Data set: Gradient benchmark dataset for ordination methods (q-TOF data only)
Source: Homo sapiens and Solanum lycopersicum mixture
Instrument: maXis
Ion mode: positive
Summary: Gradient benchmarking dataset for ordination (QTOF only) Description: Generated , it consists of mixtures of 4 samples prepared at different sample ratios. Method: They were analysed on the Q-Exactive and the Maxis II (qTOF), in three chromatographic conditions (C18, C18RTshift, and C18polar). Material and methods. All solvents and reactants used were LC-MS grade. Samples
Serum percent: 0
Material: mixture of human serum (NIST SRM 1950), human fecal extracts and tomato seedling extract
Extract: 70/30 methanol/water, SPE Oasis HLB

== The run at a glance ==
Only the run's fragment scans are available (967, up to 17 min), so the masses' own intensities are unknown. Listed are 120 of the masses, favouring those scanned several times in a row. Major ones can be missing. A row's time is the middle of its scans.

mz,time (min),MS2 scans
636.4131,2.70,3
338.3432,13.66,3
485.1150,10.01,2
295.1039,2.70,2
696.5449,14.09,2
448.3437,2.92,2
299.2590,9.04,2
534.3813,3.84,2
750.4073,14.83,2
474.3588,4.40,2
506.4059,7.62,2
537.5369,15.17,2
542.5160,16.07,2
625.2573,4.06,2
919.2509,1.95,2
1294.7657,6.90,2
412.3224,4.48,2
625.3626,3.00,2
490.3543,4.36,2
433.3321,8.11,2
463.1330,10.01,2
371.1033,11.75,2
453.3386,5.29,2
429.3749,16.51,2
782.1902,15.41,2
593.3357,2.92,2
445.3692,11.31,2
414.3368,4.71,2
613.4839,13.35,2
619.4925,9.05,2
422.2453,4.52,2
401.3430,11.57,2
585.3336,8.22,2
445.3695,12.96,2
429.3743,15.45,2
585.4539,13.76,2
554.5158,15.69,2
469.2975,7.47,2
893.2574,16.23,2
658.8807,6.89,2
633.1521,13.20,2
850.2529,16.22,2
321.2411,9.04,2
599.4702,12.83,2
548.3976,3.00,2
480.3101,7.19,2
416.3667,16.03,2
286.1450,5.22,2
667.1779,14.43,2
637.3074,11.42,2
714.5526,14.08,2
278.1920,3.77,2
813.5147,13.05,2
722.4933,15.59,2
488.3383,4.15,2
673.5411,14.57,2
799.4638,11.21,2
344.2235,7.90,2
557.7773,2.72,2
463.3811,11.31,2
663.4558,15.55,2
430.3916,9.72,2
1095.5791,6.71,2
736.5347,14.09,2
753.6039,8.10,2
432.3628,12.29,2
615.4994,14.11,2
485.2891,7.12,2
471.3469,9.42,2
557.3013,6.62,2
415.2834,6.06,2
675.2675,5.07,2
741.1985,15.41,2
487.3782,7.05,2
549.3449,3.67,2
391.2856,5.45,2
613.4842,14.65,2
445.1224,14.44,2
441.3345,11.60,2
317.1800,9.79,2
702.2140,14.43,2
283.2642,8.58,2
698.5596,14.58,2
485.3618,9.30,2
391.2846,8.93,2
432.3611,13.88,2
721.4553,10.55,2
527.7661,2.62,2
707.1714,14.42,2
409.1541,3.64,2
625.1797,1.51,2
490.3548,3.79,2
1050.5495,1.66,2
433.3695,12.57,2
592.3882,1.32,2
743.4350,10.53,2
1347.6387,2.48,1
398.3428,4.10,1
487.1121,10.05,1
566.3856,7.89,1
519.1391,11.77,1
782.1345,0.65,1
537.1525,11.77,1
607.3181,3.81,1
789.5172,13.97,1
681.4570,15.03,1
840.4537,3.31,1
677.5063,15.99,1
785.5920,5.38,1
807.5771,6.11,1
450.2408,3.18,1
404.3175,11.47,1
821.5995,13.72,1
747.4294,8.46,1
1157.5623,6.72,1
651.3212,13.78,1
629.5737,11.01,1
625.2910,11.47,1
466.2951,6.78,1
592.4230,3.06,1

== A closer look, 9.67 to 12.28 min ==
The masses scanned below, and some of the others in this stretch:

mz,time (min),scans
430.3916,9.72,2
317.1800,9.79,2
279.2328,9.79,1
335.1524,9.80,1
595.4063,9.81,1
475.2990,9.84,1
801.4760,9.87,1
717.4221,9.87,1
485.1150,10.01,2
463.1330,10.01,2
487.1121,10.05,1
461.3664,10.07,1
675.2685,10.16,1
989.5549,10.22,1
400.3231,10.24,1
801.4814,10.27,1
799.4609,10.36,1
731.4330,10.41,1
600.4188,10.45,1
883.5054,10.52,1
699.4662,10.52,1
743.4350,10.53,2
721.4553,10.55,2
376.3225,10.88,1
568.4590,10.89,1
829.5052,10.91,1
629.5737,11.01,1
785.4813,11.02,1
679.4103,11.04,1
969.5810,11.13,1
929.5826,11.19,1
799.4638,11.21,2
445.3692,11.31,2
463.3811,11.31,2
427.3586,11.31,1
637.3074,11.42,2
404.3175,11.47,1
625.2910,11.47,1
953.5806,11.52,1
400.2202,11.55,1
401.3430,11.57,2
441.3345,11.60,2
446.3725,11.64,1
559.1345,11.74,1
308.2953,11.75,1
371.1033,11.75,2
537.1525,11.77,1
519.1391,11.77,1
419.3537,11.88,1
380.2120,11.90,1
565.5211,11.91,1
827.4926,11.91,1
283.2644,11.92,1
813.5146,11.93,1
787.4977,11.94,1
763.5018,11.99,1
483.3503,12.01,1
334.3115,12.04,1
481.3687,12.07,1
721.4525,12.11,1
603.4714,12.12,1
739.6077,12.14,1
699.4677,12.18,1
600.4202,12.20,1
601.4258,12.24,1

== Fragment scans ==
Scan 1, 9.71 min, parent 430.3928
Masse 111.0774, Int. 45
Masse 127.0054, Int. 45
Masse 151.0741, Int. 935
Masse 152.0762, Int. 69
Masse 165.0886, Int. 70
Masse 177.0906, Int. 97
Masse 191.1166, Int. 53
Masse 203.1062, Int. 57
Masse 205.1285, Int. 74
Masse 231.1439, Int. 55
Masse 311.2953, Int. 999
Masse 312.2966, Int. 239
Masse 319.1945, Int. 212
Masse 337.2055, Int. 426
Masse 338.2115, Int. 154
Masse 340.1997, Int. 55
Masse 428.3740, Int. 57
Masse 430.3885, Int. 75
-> Tentative composition C25H52NO4+. This spectrum alone may not be enough to confirm it.

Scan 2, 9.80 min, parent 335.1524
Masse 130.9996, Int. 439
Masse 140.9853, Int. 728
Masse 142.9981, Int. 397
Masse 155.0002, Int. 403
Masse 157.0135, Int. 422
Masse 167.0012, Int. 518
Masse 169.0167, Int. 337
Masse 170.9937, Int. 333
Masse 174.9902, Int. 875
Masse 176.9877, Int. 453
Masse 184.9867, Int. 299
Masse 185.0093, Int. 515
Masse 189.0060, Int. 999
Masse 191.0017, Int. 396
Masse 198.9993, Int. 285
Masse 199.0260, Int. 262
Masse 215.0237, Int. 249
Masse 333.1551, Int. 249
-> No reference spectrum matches. No confident formula.

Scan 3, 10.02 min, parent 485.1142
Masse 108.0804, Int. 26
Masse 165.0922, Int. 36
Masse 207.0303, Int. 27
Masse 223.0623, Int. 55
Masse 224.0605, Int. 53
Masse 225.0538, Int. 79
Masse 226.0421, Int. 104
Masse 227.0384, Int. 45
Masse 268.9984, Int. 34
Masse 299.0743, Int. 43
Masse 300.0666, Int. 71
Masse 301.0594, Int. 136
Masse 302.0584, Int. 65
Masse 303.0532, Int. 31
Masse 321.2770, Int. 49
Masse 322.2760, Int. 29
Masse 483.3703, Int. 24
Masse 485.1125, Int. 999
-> Composition C23H21F3N2NaO3S+; not identified further. This ion alone may not settle the call. Estimated probability 0.90.
Peak assignments:
108.0804 C7H10N+
165.0922 C7H14FO3+
207.0303 C5H10F3O3S+
227.0384 C11H6F2N2Na+
299.0743 C17H15O3S+
303.0532 C16H9FN2NaO2+
485.1125 precursor

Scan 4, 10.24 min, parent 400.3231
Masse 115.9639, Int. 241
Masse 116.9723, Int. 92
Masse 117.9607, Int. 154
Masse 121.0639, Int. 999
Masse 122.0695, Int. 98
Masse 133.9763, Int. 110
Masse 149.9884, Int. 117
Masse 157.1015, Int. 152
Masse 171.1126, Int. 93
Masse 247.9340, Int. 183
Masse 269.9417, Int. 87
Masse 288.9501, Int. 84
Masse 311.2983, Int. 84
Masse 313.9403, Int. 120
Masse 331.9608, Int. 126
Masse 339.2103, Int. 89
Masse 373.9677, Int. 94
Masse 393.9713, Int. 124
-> Tentative composition C26H42NO2+. Some main peaks are unassigned, so the spectrum may be mixed.

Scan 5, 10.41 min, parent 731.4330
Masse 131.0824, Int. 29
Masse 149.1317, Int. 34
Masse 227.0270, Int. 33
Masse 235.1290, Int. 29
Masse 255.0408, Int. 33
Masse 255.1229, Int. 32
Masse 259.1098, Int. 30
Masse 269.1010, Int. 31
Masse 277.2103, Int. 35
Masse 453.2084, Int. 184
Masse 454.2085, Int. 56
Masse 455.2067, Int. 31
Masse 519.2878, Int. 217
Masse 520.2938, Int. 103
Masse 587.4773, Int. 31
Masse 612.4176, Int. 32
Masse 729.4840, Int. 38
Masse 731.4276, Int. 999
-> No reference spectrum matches. No confident formula. Fragments with one fitting formula: 149.1317 C11H17+.

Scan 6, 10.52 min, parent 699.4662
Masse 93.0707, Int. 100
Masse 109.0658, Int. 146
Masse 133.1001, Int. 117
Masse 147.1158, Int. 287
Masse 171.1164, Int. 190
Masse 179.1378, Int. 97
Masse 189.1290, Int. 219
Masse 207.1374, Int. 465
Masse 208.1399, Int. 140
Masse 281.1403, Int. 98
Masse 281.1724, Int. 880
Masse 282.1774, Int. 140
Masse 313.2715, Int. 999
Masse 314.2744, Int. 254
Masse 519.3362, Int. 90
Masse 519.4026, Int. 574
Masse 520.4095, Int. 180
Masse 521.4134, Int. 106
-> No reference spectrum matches. No confident formula. Neutral losses: C6H12O6 to 519.4026. Fragments with one fitting formula: 171.1164 C13H15+, 93.0707 C7H9+.

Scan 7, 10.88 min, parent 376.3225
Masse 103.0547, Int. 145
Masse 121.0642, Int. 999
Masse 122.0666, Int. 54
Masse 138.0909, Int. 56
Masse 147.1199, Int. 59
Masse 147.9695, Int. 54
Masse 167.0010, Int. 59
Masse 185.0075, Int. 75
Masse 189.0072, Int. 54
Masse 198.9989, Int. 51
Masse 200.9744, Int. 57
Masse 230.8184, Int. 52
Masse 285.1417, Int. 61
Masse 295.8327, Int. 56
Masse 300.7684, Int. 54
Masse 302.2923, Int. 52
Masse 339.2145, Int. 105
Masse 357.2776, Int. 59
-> Composition C24H42NO2+; not identified further. Estimated probability 1.00.
Peak assignments:
103.0547 C8H7+
121.0642 C8H9O+
138.0909 C8H12NO+

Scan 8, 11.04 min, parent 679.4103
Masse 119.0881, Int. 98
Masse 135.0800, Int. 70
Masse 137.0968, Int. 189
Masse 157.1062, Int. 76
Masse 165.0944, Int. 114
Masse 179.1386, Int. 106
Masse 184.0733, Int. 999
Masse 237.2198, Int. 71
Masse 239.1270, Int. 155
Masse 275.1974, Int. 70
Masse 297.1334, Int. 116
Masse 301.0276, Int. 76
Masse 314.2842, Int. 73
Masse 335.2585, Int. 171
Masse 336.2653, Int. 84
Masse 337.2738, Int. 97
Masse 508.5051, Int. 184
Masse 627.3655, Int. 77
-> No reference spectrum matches. No confident formula. Fragments with one fitting formula: 137.0968 C9H13O+.

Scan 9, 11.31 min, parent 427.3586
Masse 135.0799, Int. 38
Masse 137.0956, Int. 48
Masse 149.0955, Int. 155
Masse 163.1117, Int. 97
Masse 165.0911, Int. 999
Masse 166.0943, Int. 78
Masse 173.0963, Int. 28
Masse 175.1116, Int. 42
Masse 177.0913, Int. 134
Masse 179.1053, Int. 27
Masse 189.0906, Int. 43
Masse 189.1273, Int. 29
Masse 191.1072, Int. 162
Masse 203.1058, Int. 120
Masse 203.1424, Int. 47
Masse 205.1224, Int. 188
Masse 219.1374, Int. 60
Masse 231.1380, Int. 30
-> Composition C29H47O2+; not identified further. Estimated probability 0.94. Class: Prenol lipids.
Peak assignments:
137.0956 C9H13O+
149.0955 C10H13O+
163.1117 C11H15O+
165.0911 C10H13O2+
175.1116 C12H15O+
177.0913 C11H13O2+
189.0906 C12H13O2+
191.1072 C12H15O2+
203.1058 C13H15O2+
203.1424 C14H19O+
205.1224 C13H17O2+
219.1374 C14H19O2+
Structure candidates for C29H46O2 [M+H]+, most likely first:
CC(C)=CCCC(C)=CCCC(C)CCCC1(C)CCc2c(C)c(O)c(C)c(C)c2O1 0.46
none of these 0.54

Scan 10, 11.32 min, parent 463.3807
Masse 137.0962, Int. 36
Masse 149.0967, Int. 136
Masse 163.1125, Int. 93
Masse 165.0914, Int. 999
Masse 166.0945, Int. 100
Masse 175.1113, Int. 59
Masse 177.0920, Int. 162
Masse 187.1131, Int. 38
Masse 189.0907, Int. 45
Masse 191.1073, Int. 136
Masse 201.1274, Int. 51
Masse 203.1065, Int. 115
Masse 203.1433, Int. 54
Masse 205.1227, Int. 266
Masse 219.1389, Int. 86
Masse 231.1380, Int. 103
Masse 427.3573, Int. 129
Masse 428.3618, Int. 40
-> Likely formula C29H50O4 ([M+H]+, ion C29H51O4+). Estimated probability 0.98.
Peak assignments:
149.0967 C10H13O+
163.1125 C11H15O+
165.0914 C10H13O2+
175.1113 C12H15O+
177.0920 C11H13O2+
189.0907 C12H13O2+
191.1073 C12H15O2+
201.1274 C14H17O+
203.1065 C13H15O2+
203.1433 C14H19O+
205.1227 C13H17O2+
219.1389 C14H19O2+
231.1380 C15H19O2+
427.3573 C29H47O2+ (2 H2O lost)
Structure candidates for C29H50O4 [M+H]+, most likely first:
Cc1c(C)c2c(c(C)c1O)CCC(C)(CCCC(C)CCCC(C)(O)CCCC(C)(C)O)O2 0.22
Cc1c(C)c2c(c(C)c1O)CCC(C)(CCCC(C)CC(O)CC(C)CCCC(C)(C)O)O2 0.05
CC1=C(C)C(=O)C(CCC(C)(O)CCCC(C)CCCC(C)CCCC(C)CO)=C(C)C1=O 0.04
none of these 0.69

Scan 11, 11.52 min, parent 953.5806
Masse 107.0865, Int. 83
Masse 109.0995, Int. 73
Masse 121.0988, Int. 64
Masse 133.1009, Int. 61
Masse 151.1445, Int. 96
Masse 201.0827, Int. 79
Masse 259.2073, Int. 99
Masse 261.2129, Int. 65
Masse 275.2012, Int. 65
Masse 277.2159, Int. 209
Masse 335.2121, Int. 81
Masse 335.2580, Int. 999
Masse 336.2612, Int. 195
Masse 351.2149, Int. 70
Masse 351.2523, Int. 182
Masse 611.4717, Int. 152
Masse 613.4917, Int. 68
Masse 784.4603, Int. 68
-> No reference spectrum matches. No confident formula. Fragments with one fitting formula: 133.1009 C10H13+.

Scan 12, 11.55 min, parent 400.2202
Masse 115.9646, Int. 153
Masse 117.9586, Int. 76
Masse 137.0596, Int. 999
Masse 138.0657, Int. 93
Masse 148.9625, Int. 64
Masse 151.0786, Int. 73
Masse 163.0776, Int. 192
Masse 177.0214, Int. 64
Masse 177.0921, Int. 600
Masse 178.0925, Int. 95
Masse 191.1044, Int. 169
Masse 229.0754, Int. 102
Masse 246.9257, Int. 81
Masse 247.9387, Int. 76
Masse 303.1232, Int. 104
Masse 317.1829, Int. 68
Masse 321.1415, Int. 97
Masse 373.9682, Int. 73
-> Tentative composition C17H30N5O6+. This spectrum alone may not be enough to confirm it. Estimated probability 0.64.
Peak assignments:
137.0596 C8H9O2+
191.1044 C10H13N3O+•
317.1829 C13H25N4O5+ (C4H5NO lost)

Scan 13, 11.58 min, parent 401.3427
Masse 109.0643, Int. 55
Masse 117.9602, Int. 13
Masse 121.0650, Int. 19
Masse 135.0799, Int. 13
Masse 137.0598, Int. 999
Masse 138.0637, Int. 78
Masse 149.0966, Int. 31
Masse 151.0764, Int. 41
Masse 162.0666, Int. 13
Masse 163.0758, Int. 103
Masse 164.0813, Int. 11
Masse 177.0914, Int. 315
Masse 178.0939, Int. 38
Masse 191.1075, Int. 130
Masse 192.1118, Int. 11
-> Composition C27H45O2+; not identified further. Estimated probability 0.99.
Peak assignments:
109.0643 C7H9O+
137.0598 C8H9O2+
163.0758 C10H11O2+
177.0914 C11H13O2+
191.1075 C12H15O2+

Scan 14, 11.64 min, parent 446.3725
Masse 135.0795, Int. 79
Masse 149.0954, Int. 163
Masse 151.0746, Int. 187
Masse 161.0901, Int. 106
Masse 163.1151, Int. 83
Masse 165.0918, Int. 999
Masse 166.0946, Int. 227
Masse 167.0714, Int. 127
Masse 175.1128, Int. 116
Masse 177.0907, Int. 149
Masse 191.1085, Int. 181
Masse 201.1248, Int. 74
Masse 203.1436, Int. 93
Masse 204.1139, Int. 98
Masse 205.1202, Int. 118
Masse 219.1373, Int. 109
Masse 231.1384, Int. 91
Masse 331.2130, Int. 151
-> Tentative composition C29H49O3+. The selected precursor is its M+1 isotope peak. Estimated probability 0.75.

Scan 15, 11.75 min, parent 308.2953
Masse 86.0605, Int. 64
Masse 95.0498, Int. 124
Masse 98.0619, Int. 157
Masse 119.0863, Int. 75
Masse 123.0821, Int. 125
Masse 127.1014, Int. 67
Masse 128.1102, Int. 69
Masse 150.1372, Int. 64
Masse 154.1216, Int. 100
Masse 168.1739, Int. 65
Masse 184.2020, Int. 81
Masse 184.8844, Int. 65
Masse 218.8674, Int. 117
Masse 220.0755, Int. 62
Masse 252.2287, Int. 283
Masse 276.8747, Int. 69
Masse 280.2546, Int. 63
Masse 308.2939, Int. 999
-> Composition C20H38NO+; not identified further. This scan alone may not settle the call.

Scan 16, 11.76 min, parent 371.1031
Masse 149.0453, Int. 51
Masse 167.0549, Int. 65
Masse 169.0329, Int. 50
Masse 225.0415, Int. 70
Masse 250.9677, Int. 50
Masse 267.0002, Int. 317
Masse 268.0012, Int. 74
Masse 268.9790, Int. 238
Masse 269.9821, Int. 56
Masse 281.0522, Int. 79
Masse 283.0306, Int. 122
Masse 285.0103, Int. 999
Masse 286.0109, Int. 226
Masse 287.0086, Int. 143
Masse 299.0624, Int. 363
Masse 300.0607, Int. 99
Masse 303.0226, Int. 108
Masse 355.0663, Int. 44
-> Reads as siloxane background ion. Estimated probability 0.95.

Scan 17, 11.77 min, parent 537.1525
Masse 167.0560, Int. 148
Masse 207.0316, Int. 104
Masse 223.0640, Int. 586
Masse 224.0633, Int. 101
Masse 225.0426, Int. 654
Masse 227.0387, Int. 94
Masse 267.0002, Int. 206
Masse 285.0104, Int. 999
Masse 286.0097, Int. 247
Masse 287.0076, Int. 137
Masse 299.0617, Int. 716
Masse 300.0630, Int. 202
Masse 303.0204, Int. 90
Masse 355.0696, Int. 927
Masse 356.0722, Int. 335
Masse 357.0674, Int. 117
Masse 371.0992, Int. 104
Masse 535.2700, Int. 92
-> Reads as siloxane background ion. Estimated probability 0.95.

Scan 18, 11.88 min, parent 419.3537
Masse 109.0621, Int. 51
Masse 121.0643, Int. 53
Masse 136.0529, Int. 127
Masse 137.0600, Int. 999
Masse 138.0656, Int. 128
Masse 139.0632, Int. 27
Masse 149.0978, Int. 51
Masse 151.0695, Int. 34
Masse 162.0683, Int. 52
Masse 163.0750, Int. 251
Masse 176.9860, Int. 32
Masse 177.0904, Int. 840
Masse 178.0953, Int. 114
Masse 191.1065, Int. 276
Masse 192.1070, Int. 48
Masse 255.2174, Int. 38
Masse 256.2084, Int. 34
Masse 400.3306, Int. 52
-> Tentatively Cc1cc(O)cc2c1OC(C)(CCCC(C)CCCC(C)CCCC(C)CO)CC2 or a related isomer (C27H46O3, [M+H]+). Estimated probability 0.52. Class: Prenol lipids.
Peak assignments:
121.0643 C8H9O+
137.0600 C8H9O2+
163.0750 C10H11O2+
177.0904 C11H13O2+
191.1065 C12H15O2+
Structure candidates for C27H46O3 [M+H]+, most likely first:
Cc1cc(O)cc2c1OC(C)(CCCC(C)CCCC(C)CCCC(C)CO)CC2 0.49
none of these 0.51

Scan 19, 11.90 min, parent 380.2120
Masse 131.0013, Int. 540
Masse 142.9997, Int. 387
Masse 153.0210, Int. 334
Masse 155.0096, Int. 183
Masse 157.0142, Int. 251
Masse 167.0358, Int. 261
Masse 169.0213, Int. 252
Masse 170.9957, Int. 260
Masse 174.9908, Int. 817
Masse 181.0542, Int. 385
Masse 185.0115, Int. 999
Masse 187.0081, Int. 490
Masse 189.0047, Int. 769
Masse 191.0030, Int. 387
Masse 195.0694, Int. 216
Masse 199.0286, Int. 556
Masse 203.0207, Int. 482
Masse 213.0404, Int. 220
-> Reads as metal adduct ion. Estimated probability 0.60.

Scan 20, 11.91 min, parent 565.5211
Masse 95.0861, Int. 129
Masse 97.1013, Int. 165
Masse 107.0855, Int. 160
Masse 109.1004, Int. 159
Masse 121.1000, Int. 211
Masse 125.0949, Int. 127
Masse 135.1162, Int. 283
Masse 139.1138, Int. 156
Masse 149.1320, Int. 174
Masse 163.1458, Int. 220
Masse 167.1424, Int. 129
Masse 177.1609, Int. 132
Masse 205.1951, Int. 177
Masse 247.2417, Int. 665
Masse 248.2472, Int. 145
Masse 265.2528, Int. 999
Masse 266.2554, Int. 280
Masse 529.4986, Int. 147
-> Composition C36H69O4+; not identified further. Estimated probability 1.00.
Peak assignments:
95.0861 C7H11+
97.1013 C7H13+
107.0855 C8H11+
109.1004 C8H13+
135.1162 C10H15+
149.1320 C11H17+
167.1424 C11H19O+
205.1951 C15H25+
247.2417 C18H31+
265.2528 C18H33O+
529.4986 C36H65O2+ (2 H2O lost)

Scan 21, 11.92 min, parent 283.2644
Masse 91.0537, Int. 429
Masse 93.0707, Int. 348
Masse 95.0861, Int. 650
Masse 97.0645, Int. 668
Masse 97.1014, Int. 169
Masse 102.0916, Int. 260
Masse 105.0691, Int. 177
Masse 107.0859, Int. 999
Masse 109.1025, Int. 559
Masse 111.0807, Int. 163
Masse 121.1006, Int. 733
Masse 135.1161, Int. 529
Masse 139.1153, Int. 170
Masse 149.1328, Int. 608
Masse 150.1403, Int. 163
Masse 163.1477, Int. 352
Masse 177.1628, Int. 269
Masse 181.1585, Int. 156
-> Likely formula C18H34O2 ([M+H]+, ion C18H35O2+). Estimated probability 0.84.
Peak assignments:
91.0537 C7H7+
93.0707 C7H9+
95.0861 C7H11+
97.0645 C6H9O+
97.1014 C7H13+
105.0691 C8H9+
107.0859 C8H11+
111.0807 C7H11O+
121.1006 C9H13+
135.1161 C10H15+
149.1328 C11H17+
181.1585 C12H21O+

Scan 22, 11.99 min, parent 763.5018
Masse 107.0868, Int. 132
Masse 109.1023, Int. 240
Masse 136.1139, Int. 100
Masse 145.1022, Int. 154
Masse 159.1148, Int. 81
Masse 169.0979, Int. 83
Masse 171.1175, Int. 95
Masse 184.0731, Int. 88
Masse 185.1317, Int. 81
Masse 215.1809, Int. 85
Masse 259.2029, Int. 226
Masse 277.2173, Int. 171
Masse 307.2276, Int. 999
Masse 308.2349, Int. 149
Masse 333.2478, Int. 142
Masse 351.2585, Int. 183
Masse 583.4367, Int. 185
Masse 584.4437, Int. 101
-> Tentative composition C43H71O11+. Estimated probability 0.55.
Peak assignments:
145.1022 C11H13+
171.1175 C13H15+
185.1317 C14H17+
277.2173 C18H29O2+
307.2276 C19H31O3+
308.2349 C19H32O3+•
583.4367 C37H59O5+
584.4437 C37H60O5+•

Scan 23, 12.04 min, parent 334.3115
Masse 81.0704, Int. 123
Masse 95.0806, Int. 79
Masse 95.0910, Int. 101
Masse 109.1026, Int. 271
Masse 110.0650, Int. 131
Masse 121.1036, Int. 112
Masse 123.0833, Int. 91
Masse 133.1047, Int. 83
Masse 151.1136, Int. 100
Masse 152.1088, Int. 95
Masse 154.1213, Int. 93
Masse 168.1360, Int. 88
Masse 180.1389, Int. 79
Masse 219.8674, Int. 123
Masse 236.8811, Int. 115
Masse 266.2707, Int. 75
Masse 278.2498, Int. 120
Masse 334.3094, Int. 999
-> Composition C22H40NO+; not identified further. This scan alone may not settle the call.

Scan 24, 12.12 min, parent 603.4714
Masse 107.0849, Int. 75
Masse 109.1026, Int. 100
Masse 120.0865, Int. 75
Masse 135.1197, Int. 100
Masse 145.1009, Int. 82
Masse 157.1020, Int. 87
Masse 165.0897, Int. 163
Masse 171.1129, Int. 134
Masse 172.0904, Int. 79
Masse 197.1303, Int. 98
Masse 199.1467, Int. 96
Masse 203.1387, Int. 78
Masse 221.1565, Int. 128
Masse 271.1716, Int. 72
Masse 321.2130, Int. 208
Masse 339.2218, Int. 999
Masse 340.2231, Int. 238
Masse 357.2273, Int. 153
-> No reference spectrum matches. No confident formula. Fragments with one fitting formula: 171.1129 C8H15N2O2+, 157.1020 C12H13+, 145.1009 C11H13+, 107.0849 C8H11+.

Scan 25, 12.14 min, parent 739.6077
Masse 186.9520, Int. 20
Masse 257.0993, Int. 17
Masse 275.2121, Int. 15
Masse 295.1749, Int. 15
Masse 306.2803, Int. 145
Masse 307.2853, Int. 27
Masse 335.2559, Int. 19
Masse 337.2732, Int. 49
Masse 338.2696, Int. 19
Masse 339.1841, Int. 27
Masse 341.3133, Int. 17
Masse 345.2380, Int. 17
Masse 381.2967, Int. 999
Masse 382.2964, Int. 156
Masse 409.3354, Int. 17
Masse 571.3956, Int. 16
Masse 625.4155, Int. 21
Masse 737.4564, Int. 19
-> Tentative composition C42H84NaO8+. Estimated probability 0.88.
Peak assignments:
337.2732 C21H37O3+
381.2967 C21H42NaO4+

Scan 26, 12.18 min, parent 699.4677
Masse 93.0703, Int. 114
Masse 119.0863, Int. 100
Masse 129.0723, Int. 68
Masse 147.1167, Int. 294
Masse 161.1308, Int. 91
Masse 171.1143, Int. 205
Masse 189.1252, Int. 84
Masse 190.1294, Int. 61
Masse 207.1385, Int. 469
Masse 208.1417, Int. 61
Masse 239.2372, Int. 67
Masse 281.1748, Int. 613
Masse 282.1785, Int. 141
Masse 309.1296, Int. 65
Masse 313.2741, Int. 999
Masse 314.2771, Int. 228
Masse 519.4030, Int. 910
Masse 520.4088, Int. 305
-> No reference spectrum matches. No confident formula. Neutral losses: C6H12O6 to 519.4030. Fragments with one fitting formula: 147.1167 C11H15+, 119.0863 C9H11+, 93.0703 C7H9+.

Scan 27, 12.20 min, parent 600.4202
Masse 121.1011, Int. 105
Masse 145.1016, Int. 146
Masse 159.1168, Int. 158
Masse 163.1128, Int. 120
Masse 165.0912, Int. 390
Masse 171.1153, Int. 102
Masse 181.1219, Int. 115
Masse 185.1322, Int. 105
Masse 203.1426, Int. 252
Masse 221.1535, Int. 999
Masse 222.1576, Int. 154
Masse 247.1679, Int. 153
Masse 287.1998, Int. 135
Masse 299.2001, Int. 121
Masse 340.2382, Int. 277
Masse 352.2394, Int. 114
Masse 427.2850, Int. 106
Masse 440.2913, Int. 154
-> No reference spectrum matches. No confident formula. Fragments with one fitting formula: 159.1168 C12H15+, 145.1016 C11H13+, 121.1011 C9H13+.

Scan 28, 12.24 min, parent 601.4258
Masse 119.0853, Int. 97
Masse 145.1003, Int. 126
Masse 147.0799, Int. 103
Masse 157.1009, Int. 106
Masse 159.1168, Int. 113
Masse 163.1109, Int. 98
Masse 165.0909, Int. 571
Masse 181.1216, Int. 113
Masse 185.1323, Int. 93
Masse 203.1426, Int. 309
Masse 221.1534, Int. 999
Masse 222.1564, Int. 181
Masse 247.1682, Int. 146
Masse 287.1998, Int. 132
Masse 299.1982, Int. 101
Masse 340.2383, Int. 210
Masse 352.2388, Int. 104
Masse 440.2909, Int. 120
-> Tentative composition C40H57O4+. Estimated probability 0.79.
Peak assignments:
119.0853 C9H11+
145.1003 C11H13+
147.0799 C10H11O+
157.1009 C12H13+
159.1168 C12H15+
163.1109 C11H15O+
165.0909 C10H13O2+
181.1216 C11H17O2+
185.1323 C14H17+
203.1426 C14H19O+
221.1534 C14H21O2+
247.1682 C16H23O2+
287.1998 C19H27O2+
340.2383 C23H32O2+•
352.2388 C24H32O2+•
440.2909 C28H40O4+•

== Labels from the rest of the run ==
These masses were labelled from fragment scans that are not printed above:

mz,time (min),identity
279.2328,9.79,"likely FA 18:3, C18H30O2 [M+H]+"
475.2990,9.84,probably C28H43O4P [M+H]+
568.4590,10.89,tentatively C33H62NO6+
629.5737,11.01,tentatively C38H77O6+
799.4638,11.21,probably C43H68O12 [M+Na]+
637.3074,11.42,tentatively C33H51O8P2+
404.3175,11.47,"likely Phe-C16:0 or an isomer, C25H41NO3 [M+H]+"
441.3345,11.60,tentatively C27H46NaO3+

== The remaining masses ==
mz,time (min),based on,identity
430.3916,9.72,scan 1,tentatively C25H52NO4+
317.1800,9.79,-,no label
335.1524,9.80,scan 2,no label
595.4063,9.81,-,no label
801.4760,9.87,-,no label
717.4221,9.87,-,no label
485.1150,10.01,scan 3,probably C23H21F3N2NaO3S+
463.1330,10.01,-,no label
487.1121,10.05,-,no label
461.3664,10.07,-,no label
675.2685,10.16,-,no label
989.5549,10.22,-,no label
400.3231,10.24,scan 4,tentatively C26H42NO2+ (the spectrum may be mixed)
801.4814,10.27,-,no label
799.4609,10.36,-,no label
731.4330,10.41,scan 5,no label
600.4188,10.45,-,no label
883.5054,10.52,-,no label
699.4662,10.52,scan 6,no label
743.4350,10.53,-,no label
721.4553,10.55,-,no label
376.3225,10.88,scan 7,C24H42NO2+
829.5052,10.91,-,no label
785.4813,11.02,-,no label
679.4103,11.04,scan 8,no label
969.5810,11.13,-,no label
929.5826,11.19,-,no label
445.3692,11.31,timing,probably [M+H-H2O]+ of the molecule that gives 463.3811 (C29H50O4)
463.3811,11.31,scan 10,probably C29H50O4 [M+H]+
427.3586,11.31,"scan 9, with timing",probably [M+H-2H2O]+ of the molecule that gives 463.3811 (C29H50O4)
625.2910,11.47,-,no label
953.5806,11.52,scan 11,no label
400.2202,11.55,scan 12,tentatively C17H30N5O6+
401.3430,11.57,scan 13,C27H45O2+
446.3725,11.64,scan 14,perhaps an isotope peak of C29H49O3+
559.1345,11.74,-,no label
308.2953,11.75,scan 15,probably C20H38NO+
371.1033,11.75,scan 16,probably a siloxane background ion
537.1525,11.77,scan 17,probably a siloxane background ion
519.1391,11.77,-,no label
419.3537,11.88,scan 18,"tentatively Cc1cc(O)cc2c1OC(C)(CCCC(C)CCCC(C)CCCC(C)CO)CC2 or an isomer, C27H46O3 [M+H]+"
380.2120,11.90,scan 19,probably a metal adduct ion
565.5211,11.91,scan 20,C36H69O4+
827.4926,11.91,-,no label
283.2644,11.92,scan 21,probably C18H34O2 [M+H]+
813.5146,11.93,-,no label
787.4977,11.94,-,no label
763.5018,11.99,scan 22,tentatively C43H71O11+
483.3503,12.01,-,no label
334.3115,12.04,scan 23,probably C22H40NO+
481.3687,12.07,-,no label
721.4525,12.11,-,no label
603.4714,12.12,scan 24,no label
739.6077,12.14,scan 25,tentatively C42H84NaO8+
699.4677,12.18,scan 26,no label
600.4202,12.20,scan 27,no label
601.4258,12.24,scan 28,tentatively C40H57O4+

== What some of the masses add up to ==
- At 11.31 min, 3 masses probably come from one molecule, C29H50O4: 463.3811 [M+H]+, 445.3692 [M+H-H2O]+ and 427.3586 [M+H-2H2O]+.